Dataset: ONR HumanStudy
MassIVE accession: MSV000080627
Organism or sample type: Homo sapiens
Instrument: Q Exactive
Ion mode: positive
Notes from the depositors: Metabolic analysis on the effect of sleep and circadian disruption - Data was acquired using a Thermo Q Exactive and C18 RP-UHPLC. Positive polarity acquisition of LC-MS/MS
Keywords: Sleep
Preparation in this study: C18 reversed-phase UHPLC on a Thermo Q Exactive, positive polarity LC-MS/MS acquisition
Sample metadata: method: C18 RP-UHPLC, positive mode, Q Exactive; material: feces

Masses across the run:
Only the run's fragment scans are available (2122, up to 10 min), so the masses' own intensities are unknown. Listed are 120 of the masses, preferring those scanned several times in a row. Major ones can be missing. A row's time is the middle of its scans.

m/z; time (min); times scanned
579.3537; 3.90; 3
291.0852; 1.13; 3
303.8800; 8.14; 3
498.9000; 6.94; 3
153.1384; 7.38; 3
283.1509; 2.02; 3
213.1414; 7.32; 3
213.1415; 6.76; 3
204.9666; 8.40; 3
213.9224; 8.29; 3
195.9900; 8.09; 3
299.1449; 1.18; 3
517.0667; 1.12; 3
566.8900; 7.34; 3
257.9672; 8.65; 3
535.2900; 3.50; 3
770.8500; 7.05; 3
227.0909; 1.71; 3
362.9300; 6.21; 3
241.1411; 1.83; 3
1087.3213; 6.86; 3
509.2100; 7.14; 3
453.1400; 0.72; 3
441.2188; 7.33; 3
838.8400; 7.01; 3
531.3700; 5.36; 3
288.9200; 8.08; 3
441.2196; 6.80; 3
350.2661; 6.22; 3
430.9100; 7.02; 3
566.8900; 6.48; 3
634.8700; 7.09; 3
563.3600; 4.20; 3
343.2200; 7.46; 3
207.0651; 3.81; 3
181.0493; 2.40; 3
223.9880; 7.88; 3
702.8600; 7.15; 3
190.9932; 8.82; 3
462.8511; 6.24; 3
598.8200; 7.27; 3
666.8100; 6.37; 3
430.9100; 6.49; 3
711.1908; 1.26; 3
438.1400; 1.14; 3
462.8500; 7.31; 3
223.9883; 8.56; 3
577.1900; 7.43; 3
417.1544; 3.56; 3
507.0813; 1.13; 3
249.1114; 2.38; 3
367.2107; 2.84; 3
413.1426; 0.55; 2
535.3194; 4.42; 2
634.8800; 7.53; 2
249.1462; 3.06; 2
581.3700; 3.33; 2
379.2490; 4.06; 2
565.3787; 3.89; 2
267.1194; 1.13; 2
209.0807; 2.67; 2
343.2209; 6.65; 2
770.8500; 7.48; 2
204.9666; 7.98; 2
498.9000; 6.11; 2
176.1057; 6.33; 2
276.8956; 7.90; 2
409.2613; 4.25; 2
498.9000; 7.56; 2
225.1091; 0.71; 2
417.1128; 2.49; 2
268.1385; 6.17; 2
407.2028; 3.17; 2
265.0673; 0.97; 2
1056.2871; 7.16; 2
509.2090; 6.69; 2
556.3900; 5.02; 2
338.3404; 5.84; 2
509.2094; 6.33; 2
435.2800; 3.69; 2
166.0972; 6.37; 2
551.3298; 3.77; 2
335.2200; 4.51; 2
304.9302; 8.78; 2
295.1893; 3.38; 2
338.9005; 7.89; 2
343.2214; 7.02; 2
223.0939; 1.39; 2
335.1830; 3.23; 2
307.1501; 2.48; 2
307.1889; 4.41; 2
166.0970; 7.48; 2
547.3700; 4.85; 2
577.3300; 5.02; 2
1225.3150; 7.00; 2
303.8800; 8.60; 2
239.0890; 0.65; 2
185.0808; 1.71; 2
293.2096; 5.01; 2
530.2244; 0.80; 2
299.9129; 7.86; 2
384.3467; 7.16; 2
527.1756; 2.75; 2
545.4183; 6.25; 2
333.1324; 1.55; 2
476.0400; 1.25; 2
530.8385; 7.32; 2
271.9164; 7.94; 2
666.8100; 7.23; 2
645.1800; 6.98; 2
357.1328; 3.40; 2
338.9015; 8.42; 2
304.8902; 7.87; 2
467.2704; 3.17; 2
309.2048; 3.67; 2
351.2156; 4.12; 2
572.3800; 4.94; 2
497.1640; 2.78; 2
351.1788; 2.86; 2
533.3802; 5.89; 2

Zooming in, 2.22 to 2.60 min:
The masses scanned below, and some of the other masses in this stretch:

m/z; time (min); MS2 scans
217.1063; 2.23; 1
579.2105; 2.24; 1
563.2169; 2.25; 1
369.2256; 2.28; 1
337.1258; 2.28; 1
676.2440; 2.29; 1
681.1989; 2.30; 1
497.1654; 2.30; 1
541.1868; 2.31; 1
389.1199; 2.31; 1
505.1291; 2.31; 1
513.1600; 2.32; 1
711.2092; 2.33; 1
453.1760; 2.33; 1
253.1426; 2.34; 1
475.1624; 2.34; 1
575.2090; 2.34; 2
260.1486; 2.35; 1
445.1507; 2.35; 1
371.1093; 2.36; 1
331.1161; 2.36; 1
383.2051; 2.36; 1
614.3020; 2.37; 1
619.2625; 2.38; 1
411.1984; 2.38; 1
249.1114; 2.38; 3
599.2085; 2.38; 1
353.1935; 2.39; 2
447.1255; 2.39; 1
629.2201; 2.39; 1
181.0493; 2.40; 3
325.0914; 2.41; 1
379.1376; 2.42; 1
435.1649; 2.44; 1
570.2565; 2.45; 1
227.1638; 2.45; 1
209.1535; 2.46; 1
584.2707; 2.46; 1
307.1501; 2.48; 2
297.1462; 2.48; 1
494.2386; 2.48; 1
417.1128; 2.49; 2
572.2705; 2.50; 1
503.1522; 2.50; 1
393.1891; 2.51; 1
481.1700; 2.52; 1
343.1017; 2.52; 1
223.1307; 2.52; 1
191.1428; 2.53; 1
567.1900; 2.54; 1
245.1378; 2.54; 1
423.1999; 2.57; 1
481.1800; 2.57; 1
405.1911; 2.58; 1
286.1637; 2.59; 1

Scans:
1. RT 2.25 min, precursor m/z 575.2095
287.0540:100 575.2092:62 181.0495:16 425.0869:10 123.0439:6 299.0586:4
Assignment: Ion C27H36NaO12+, likely [M+Na]+ of C27H36O12; structure open. A better scan would help confirm this. Estimated probability 0.87.
Structure candidates for C27H36O12 [M+Na]+, most likely first:
Lyoniside, COc1cc(C2c3c(cc(OC)c(O)c3OC)CC(CO)C2COC2OCC(O)C(O)C2O)cc(OC)c1O 8%
COc1cc(C2c3c(cc(OC)c(O)c3OC)CC(CO)C2COC2OC(CO)C(O)C(O)C2O)ccc1O 3%
none of these 89%
Annotated peaks:
m/z 123.0439 C7H7O2+
m/z 181.0495 C9H9O4+
m/z 575.2092 C27H36NaO12+ (precursor)

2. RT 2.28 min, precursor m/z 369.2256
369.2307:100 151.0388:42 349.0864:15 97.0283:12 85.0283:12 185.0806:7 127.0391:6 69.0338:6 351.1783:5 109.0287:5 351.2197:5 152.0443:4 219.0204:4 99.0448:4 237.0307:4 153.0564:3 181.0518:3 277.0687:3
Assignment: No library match. No confident formula. Low-mass fragments fit 99.0448 C5H7O2+, 85.0283 C4H5O2+.

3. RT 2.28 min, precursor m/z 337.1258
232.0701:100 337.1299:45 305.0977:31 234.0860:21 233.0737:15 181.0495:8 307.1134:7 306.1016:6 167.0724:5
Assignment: Ion C15H22NaO7+, likely [M+Na]+ of C15H22O7; structure open. Estimated probability 0.91.
Structure candidates for C15H22O7 [M+Na]+, most likely first:
COc1cc(C=CCO)cc(OC)c1OC(CO)C(O)CO (in silico) 13%
none of these 87%
Annotated peaks:
m/z 181.0495 C9H9O4+ (C6H13NaO3 lost)
m/z 305.0977 C14H18NaO6+ (CH4O lost)
m/z 307.1134 C14H20NaO6+ (CH2O lost)

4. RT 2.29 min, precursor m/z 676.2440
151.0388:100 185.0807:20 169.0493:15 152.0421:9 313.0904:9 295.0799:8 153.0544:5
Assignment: Ion C29H42NO17+, likely [M+NH4]+ of C29H38O17; structure open. Estimated probability 0.89. Class: Tannins.
Annotated peaks:
m/z 151.0388 C8H7O3+
m/z 153.0544 C8H9O3+
m/z 169.0493 C8H9O4+
m/z 185.0807 C9H13O4+
m/z 295.0799 C14H15O7+
m/z 313.0904 C14H17O8+

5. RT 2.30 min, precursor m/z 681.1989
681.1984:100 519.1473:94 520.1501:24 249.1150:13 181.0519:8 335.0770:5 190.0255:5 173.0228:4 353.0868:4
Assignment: Appears at about the same time as scan 4, and together they fit one molecule, C29H38O17, as [M+NH4]+ there and [M+Na]+ here. That would make the ion C29H38NaO17+.
Annotated peaks:
m/z 335.0770 C16H15O8+
m/z 519.1473 C23H28NaO12+ (C6H10O5 lost)
m/z 681.1984 C29H38NaO17+ (precursor)

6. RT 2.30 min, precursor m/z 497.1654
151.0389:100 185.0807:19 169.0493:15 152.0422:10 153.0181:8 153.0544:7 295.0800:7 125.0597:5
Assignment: [M+H]+ of C23H28O12; a weak lead is COc1cc(C(=O)OCC2OC(Oc3cc(OC)c(OC)c(OC)c3)C(O)C(O)C2O)ccc1O or something close to it. Estimated probability 0.53. Class: Tannins.
Structure candidates for C23H28O12 [M+H]+, most likely first:
COc1cc(C(=O)OCC2OC(Oc3cc(OC)c(OC)c(OC)c3)C(O)C(O)C2O)ccc1O 33%
none of these 67%
Annotated peaks:
m/z 125.0597 C7H9O2+
m/z 151.0389 C8H7O3+
m/z 153.0181 C7H5O4+
m/z 153.0544 C8H9O3+
m/z 169.0493 C8H9O4+
m/z 185.0807 C9H13O4+
m/z 295.0800 C14H15O7+

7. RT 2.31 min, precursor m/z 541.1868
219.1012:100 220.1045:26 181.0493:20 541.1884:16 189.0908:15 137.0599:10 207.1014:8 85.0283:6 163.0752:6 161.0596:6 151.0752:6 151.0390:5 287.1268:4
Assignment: Ion C23H34NaO13+, likely [M+Na]+ of C23H34O13; structure open. A better scan would help confirm this. Estimated probability 0.88.
Annotated peaks:
m/z 85.0283 C4H5O2+
m/z 137.0599 C8H9O2+
m/z 151.0390 C8H7O3+
m/z 151.0752 C9H11O2+
m/z 161.0596 C10H9O2+
m/z 163.0752 C10H11O2+
m/z 181.0493 C9H9O4+
m/z 189.0908 C12H13O2+
m/z 207.1014 C12H15O3+
m/z 219.1012 C13H15O3+
m/z 541.1884 C23H34NaO13+ (precursor)

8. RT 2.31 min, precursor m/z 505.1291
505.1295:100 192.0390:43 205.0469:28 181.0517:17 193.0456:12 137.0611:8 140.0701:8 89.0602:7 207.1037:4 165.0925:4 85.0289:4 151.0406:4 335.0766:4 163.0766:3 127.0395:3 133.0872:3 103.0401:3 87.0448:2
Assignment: Ion C22H26NaO12+, likely [M+Na]+ of C22H26O12; structure open. A better scan would help confirm this. Estimated probability 0.77.
Structure candidates for C22H26O12 [M+Na]+, most likely first:
4-Hydroxy-2-methoxyphenol 1-O-(6-O-syringoyl)glucoside, COc1cc(O)ccc1OC1OC(COC(=O)c2cc(OC)c(O)c(OC)c2)C(O)C(O)C1O 7%
COc1cc(OC2OC(COC(=O)c3cc(OC)c(O)c(OC)c3)C(O)C(O)C2O)ccc1O 5%
none of these 88%
Annotated peaks:
m/z 85.0289 C4H5O2+
m/z 87.0448 C4H7O2+
m/z 89.0602 C4H9O2+
m/z 103.0401 C4H7O3+
m/z 127.0395 C6H7O3+
m/z 193.0456 C8H10NaO4+
m/z 205.0469 C9H10NaO4+
m/z 335.0766 C16H15O8+ (C6H11NaO4 lost)
m/z 505.1295 C22H26NaO12+ (precursor)

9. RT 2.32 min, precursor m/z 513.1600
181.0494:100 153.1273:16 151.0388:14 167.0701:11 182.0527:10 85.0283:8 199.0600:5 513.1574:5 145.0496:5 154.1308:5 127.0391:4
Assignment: Ion C21H30NaO13+, likely [M+Na]+ of C21H30O13; structure open. This ion alone may not settle the call. Estimated probability 0.72.
Annotated peaks:
m/z 85.0283 C4H5O2+
m/z 127.0391 C6H7O3+
m/z 145.0496 C6H9O4+
m/z 151.0388 C8H7O3+
m/z 153.1273 C10H17O+
m/z 167.0701 C9H11O3+
m/z 181.0494 C9H9O4+
m/z 199.0600 C9H11O5+
m/z 513.1574 C21H30NaO13+ (precursor)

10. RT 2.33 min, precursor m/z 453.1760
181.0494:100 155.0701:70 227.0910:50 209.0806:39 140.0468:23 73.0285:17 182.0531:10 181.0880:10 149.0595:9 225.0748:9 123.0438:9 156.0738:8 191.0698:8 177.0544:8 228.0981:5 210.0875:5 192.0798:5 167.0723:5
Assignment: The ion is C22H29O10+. Estimated probability 1.00. Class: Organooxygen compounds.
Annotated peaks:
m/z 73.0285 C3H5O2+
m/z 123.0438 C7H7O2+
m/z 149.0595 C9H9O2+
m/z 155.0701 C8H11O3+
m/z 177.0544 C10H9O3+
m/z 181.0494 C9H9O4+
m/z 191.0698 C11H11O3+
m/z 209.0806 C11H13O4+
m/z 225.0748 C11H13O5+
m/z 227.0910 C11H15O5+

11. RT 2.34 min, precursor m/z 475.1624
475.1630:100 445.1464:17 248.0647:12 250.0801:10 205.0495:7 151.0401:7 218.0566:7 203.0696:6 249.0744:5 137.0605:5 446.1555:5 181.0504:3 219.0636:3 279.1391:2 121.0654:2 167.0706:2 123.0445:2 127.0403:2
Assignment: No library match. No confident formula. Low-mass fragments fit 121.0654 C8H9O+.

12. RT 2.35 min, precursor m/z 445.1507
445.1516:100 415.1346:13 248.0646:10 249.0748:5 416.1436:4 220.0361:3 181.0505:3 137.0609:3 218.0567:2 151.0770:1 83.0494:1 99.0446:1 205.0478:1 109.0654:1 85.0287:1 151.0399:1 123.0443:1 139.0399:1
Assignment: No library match. No confident formula. Low-mass fragments fit 137.0609 C8H9O2+, 109.0654 C7H9O+, 85.0287 C4H5O2+.

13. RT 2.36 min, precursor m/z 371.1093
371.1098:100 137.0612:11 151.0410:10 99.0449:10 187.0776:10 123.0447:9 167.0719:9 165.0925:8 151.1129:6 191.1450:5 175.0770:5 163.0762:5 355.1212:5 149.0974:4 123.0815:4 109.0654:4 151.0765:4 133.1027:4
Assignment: The ion is C18H20NaO7+. This ion alone may not settle the call.

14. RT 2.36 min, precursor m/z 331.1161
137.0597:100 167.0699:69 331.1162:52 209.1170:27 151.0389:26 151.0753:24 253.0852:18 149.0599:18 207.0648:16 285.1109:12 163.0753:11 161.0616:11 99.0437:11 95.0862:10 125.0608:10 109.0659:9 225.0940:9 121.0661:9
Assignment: Ion C18H19O6+, likely [M+H]+ of C18H18O6; structure open. Estimated probability 0.76.
Structure candidates for C18H18O6 [M+H]+, most likely first:
3,4-bis(4-hydroxy-3-methoxyphenyl)oxolan-2-one, COc1cc(C2COC(=O)C2c2ccc(O)c(OC)c2)ccc1O 21%
COc1cc(O)cc(C2Oc3c(OC)cc(C=O)cc3C2CO)c1 4%
none of these 75%
Annotated peaks:
m/z 95.0862 C7H11+
m/z 99.0437 C5H7O2+
m/z 109.0659 C7H9O+
m/z 125.0608 C7H9O2+
m/z 137.0597 C8H9O2+ (C10H10O4 lost)
m/z 149.0599 C9H9O2+ (C9H10O4 lost)
m/z 151.0389 C8H7O3+ (C10H12O3 lost)
m/z 151.0753 C9H11O2+ (C9H8O4 lost)
m/z 163.0753 C10H11O2+ (C8H8O4 lost)
m/z 167.0699 C9H11O3+ (C9H8O3 lost)
m/z 207.0648 C11H11O4+ (C7H8O2 lost)
m/z 253.0852 C16H13O3+ (C2H6O3 lost)
m/z 285.1109 C17H17O4+ (CH2O2 lost)
m/z 331.1162 C18H19O6+ (precursor)

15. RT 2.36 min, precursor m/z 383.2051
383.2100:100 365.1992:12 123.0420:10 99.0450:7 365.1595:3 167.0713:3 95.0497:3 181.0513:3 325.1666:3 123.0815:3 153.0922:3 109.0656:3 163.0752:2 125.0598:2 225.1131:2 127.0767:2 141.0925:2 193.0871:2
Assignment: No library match. No confident formula. Low-mass fragments fit 153.0922 C9H13O2+, 123.0815 C8H11O+, 109.0656 C7H9O+, 99.0450 C5H7O2+, 95.0497 C6H7O+.

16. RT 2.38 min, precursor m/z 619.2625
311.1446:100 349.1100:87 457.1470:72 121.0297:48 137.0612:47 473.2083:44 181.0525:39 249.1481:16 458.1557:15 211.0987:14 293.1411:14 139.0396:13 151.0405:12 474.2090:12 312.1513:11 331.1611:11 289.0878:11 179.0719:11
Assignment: The ion is C26H44NaO15+. This ion alone may not settle the call.

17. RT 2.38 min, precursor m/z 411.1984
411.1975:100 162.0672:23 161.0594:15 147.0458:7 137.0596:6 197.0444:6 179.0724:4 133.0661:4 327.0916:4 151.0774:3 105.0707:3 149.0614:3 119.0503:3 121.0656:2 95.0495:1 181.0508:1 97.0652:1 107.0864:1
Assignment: Ion C19H32NaO8+, likely [M+Na]+ of C19H32O8; structure open. This ion alone may not settle the call. Estimated probability 0.79.
Annotated peaks:
m/z 95.0495 C6H7O+
m/z 97.0652 C6H9O+
m/z 105.0707 C8H9+
m/z 107.0864 C8H11+
m/z 119.0503 C8H7O+
m/z 121.0656 C8H9O+
m/z 137.0596 C8H9O2+
m/z 161.0594 C10H9O2+
m/z 181.0508 C9H9O4+
m/z 197.0444 C9H9O5+
m/z 411.1975 C19H32NaO8+ (precursor)

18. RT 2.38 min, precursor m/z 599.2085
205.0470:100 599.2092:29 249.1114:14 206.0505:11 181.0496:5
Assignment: Ion C29H36NaO12+, likely [M+Na]+ of C29H36O12; structure open. Estimated probability 0.99.
Annotated peaks:
m/z 181.0496 C9H9O4+
m/z 205.0470 C9H10NaO4+
m/z 599.2092 C29H36NaO12+ (precursor)

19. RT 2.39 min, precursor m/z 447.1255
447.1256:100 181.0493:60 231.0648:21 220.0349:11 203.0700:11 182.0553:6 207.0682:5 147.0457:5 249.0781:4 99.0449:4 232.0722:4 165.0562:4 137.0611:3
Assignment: Ion formula probably C20H24NaO10+. This ion alone may not settle the call. Estimated probability 0.84.
Annotated peaks:
m/z 99.0449 C5H7O2+
m/z 181.0493 C9H9O4+
m/z 203.0700 C12H11O3+
m/z 231.0648 C13H11O4+
m/z 447.1256 C20H24NaO10+ (precursor)

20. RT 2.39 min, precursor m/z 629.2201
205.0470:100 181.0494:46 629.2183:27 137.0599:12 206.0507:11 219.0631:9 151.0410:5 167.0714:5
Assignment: Ion formula probably C30H38NaO13+. Estimated probability 0.51.
Annotated peaks:
m/z 137.0599 C8H9O2+
m/z 167.0714 C9H11O3+
m/z 181.0494 C9H9O4+
m/z 205.0470 C9H10NaO4+
m/z 219.0631 C10H12NaO4+
m/z 629.2183 C30H38NaO13+ (precursor)

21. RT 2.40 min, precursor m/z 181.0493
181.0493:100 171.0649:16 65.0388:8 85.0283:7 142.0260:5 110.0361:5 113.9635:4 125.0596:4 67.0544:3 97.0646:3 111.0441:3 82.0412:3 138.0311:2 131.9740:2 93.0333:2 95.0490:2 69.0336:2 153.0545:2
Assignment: The ion is C9H9O4+. Estimated probability 1.00. Class: Benzene and substituted derivatives.
Annotated peaks:
m/z 65.0388 C5H5+ (C4H4O4 lost)
m/z 67.0544 C5H7+ (C4H2O4 lost)
m/z 69.0336 C4H5O+ (C5H4O3 lost)
m/z 85.0283 C4H5O2+ (C5H4O2 lost)
m/z 93.0333 C6H5O+ (C3H4O3 lost)
m/z 95.0490 C6H7O+ (C3H2O3 lost)
m/z 97.0646 C6H9O+ (C3O3 lost)
m/z 111.0441 C6H7O2+ (C3H2O2 lost)
m/z 125.0596 C7H9O2+ (C2O2 lost)
m/z 153.0545 C8H9O3+ (CO lost)
m/z 181.0493 C9H9O4+ (precursor)

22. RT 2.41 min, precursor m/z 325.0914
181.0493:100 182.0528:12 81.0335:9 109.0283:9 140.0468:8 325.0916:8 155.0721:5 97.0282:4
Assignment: The ion is C15H17O8+. Estimated probability 0.98.
Structure candidates for C15H20O10 [M+H-2H2O]+, most likely first:
COc1cc(C(=O)OCC2OC(O)C(O)C(O)C2O)cc(OC)c1O 28%
none of these 72%
Annotated peaks:
m/z 81.0335 C5H5O+
m/z 97.0282 C5H5O2+
m/z 109.0283 C6H5O2+
m/z 181.0493 C9H9O4+ (C6H8O4 lost)
m/z 325.0916 C15H17O8+ (precursor)

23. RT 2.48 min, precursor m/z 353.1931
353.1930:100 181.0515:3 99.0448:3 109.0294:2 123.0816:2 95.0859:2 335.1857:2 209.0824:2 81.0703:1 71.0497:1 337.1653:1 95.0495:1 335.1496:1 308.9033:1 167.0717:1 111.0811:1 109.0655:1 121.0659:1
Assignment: Ion formula probably C17H30NaO6+. This spectrum alone may not be enough to confirm it. Estimated probability 0.61.
Annotated peaks:
m/z 71.0497 C4H7O+
m/z 81.0703 C6H9+
m/z 95.0495 C6H7O+
m/z 95.0859 C7H11+
m/z 99.0448 C5H7O2+
m/z 109.0294 C6H5O2+
m/z 109.0655 C7H9O+
m/z 111.0811 C7H11O+
m/z 121.0659 C8H9O+
m/z 123.0816 C8H11O+
m/z 353.1930 C17H30NaO6+ (precursor)

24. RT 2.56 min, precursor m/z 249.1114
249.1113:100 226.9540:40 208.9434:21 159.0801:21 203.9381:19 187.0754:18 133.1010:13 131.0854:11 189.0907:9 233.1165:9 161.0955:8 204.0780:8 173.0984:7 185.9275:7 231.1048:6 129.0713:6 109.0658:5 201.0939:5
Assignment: The ion is C14H17O4+.

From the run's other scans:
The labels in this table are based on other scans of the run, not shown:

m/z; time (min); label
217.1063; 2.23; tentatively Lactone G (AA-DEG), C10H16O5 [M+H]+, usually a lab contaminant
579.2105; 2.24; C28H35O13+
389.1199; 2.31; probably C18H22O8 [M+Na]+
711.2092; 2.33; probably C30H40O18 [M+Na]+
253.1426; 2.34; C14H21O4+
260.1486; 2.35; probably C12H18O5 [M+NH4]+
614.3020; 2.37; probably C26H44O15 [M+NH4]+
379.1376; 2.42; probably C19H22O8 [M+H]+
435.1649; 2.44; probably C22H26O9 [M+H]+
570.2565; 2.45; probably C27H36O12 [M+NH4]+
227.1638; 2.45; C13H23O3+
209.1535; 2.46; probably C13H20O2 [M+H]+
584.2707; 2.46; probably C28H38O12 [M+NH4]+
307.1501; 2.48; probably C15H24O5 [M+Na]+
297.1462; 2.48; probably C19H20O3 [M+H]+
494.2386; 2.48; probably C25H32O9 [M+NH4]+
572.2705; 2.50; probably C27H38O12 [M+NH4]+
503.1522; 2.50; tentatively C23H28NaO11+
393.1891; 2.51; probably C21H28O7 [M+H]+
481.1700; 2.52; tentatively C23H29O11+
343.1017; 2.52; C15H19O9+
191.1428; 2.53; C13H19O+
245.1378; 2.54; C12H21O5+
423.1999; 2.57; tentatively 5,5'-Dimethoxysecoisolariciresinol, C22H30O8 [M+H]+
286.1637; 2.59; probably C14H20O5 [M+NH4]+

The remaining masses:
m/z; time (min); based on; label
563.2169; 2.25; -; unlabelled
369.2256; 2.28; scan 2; unlabelled
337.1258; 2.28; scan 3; probably C15H22O7 [M+Na]+
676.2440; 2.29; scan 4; probably C29H38O17 [M+NH4]+
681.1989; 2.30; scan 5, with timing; probably [M+Na]+ of the molecule that gives 676.2440 (C29H38O17)
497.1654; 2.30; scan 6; tentatively COc1cc(C(=O)OCC2OC(Oc3cc(OC)c(OC)c(OC)c3)C(O)C(O)C2O)ccc1O or an isomer, C23H28O12 [M+H]+
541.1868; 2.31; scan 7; probably C23H34O13 [M+Na]+
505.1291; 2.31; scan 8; probably C22H26O12 [M+Na]+
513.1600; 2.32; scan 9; probably C21H30O13 [M+Na]+
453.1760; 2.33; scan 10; C22H29O10+
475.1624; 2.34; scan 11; unlabelled
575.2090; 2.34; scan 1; probably C27H36O12 [M+Na]+
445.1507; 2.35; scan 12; unlabelled
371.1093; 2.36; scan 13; probably C18H20NaO7+
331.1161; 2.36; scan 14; probably C18H18O6 [M+H]+
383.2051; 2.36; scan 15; unlabelled
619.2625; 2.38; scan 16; probably C26H44NaO15+
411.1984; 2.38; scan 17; probably C19H32O8 [M+Na]+
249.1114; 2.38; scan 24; probably C14H17O4+
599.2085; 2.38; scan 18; probably C29H36O12 [M+Na]+
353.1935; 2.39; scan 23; tentatively C17H30NaO6+
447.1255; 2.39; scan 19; tentatively C20H24NaO10+
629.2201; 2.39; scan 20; tentatively C30H38NaO13+
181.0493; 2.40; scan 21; C9H9O4+
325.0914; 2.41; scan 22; C15H17O8+
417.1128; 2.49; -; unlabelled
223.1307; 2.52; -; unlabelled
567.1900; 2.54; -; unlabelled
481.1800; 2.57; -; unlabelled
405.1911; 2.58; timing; probably [M+H-H2O]+ of the molecule that gives 423.1999 (tentatively 5,5'-Dimethoxysecoisolariciresinol)

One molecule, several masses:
- At 2.29 min, 2 masses probably come from one molecule, C29H38O17: 676.2440 [M+NH4]+ and 681.1989 [M+Na]+.
- At 2.57 min, 2 masses probably come from one molecule, tentatively 5,5'-Dimethoxysecoisolariciresinol (C22H30O8): 423.1999 [M+H]+ and 405.1911 [M+H-H2O]+.